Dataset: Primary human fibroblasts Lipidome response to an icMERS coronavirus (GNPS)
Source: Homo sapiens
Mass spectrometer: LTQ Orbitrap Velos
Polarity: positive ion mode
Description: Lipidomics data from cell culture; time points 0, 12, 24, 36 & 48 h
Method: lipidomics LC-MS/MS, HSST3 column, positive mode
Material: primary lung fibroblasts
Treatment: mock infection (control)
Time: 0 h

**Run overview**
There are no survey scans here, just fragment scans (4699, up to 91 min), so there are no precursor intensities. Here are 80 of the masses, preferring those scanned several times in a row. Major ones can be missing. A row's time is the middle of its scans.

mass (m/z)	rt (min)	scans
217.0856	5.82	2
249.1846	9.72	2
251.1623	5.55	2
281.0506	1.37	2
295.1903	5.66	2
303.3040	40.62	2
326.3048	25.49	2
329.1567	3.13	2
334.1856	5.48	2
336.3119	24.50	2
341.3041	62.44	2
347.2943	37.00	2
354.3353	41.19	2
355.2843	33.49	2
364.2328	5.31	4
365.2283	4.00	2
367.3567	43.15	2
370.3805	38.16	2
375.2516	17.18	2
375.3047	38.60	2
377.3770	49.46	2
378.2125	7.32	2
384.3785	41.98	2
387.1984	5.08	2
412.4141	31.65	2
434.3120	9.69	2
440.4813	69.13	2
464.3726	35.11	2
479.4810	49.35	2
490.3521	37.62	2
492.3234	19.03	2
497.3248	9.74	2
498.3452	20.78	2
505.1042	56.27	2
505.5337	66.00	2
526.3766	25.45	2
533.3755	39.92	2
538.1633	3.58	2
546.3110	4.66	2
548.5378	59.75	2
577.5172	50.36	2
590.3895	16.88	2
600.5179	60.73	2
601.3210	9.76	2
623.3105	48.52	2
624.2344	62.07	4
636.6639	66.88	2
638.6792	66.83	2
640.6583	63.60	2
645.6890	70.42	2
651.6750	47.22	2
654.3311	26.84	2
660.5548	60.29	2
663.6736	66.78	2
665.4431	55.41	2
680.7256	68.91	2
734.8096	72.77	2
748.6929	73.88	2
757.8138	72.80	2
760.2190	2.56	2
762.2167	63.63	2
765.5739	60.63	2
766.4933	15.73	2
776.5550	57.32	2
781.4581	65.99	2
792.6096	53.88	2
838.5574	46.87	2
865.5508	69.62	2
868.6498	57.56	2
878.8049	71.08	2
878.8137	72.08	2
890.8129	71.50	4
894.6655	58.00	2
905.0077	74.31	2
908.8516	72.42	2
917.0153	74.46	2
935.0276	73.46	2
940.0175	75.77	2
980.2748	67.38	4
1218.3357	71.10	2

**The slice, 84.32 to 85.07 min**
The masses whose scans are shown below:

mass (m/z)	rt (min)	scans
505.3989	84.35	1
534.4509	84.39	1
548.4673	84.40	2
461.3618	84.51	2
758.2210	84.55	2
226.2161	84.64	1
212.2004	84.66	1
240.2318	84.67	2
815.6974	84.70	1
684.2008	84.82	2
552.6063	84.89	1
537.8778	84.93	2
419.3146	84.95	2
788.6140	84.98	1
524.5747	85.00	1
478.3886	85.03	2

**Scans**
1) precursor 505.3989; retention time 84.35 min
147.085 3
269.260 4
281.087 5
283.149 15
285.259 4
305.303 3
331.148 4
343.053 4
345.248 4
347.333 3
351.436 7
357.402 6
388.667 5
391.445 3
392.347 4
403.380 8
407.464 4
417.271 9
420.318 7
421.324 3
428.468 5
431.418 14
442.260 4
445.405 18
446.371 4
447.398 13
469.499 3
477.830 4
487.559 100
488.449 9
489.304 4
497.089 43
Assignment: Best ion formula, uncertain: C30H53N2O4+. A better scan would help confirm this.

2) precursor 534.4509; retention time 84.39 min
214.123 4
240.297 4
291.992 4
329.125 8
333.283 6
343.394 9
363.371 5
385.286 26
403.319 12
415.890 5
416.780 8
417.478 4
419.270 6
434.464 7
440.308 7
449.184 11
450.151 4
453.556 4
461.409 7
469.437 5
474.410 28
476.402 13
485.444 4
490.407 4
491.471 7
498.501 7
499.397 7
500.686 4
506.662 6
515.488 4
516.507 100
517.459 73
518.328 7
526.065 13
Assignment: Best ion formula, uncertain: C33H60NO4+. A better scan would help confirm this.

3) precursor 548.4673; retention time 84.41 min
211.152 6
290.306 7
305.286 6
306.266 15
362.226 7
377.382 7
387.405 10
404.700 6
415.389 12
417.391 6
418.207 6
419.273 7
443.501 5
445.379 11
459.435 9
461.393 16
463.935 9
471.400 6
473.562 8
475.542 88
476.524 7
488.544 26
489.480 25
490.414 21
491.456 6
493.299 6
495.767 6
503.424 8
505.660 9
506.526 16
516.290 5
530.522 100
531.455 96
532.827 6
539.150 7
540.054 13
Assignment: Best ion formula, uncertain: C34H62NO4+. Some main peaks are unassigned, so the spectrum may be mixed.

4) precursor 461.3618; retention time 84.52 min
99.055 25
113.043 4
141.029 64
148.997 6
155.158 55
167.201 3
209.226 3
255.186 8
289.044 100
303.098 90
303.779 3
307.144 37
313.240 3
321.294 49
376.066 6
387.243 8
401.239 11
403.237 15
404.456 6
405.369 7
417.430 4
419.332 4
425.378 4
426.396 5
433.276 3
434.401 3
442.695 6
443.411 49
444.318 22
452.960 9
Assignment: Best ion formula, uncertain: C29H49O4+. A better scan would help confirm this. Some main peaks are unassigned, so the spectrum may be mixed.

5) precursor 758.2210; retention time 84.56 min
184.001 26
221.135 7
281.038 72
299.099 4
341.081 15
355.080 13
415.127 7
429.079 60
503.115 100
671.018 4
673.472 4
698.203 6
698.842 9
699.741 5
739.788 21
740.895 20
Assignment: Reads as siloxane background ion. A better scan would help confirm this. (p = 0.93)

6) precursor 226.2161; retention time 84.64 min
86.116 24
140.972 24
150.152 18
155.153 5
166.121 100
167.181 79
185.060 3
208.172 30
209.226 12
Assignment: Best ion formula, uncertain: C14H28NO+. A better scan would help confirm this. Some main peaks are unassigned, so the spectrum may be mixed.

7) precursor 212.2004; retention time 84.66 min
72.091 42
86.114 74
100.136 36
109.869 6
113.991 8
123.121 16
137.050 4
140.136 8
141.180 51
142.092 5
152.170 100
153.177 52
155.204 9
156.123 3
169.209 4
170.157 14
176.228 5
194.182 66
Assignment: Best ion formula, uncertain: C13H26NO+. Some main peaks are unassigned, so the spectrum may be mixed.

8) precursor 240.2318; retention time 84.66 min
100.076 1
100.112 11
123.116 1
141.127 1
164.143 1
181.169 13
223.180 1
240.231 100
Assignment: Best ion formula, uncertain: C15H30NO+.

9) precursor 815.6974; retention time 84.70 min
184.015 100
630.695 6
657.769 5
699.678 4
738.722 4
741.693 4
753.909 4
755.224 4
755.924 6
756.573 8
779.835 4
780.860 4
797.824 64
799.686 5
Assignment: Tentatively the lipid SM 42:1;O2 (C47H95N2O6P, [M+H]+). (p = 0.58).
Peak formulas, by exact mass: m/z 184.015 C7H7NO3P+

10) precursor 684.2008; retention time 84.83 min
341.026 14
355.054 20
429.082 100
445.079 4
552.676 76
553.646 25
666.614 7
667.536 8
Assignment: Reads as siloxane background ion. A better scan would help confirm this. (p = 0.93)

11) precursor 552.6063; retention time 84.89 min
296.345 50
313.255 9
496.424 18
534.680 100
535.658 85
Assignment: Best ion formula, uncertain: C37H78NO+. A better scan would help confirm this.

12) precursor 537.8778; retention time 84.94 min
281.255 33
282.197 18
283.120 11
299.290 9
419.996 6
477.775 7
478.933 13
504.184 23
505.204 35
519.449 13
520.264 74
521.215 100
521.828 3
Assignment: Reads as inorganic or metal-containing ion. A better scan would help confirm this. (p = 0.78)

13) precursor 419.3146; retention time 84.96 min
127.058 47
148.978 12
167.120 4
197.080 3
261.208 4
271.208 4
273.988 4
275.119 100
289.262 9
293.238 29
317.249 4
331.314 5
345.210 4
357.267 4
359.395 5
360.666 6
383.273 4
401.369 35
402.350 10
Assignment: Best ion formula, uncertain: C26H43O4+. A better scan would help confirm this. Some main peaks are unassigned, so the spectrum may be mixed.

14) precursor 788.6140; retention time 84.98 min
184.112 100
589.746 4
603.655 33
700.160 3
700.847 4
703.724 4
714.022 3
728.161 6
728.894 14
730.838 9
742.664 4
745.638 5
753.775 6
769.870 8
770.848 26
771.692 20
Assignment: Tentatively the lipid PC 36:1 (C44H86NO8P, [M+H]+). (p = 0.58).
Peak formulas, by exact mass: m/z 184.112 C13H14N+

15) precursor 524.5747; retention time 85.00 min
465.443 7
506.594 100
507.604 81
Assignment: Best ion formula, uncertain: C35H74NO+.

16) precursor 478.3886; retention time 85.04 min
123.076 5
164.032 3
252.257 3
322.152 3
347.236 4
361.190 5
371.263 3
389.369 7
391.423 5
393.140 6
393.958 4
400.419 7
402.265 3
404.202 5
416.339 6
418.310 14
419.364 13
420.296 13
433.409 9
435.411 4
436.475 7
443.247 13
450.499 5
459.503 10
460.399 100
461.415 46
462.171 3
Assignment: Best ion formula, uncertain: C29H52NO4+. A better scan would help confirm this.

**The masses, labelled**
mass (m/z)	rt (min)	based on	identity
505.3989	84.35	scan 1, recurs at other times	tentatively C30H53N2O4+ (perhaps background, or a peak's tail)
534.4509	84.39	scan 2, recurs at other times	tentatively C33H60NO4+ (perhaps background, or a peak's tail)
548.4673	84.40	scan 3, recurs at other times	tentatively C34H62NO4+ (the spectrum may be mixed) (perhaps background, or a peak's tail)
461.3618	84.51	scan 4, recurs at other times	tentatively C29H49O4+ (the spectrum may be mixed) (perhaps background, or a peak's tail)
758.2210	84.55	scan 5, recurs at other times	probably a siloxane background ion (perhaps background, or a peak's tail)
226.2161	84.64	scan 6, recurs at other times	tentatively C14H28NO+ (the spectrum may be mixed) (perhaps background, or a peak's tail)
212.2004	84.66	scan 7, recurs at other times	tentatively C13H26NO+ (the spectrum may be mixed) (perhaps background, or a peak's tail)
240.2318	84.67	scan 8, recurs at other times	tentatively C15H30NO+ (perhaps background, or a peak's tail)
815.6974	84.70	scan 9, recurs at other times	tentatively SM 42:1;O2, C47H95N2O6P [M+H]+ (perhaps background, or a peak's tail)
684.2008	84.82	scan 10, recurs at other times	probably a siloxane background ion (perhaps background, or a peak's tail)
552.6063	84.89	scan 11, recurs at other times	tentatively C37H78NO+ (perhaps background, or a peak's tail)
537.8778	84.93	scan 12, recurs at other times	probably an inorganic or metal-containing ion (perhaps background, or a peak's tail)
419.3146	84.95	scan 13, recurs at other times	tentatively C26H43O4+ (the spectrum may be mixed) (perhaps background, or a peak's tail)
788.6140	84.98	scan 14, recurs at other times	tentatively PC 36:1, C44H86NO8P [M+H]+ (perhaps background, or a peak's tail)
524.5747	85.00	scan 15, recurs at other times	tentatively C35H74NO+ (perhaps background, or a peak's tail)
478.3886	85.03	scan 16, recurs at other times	tentatively C29H52NO4+ (perhaps background, or a peak's tail)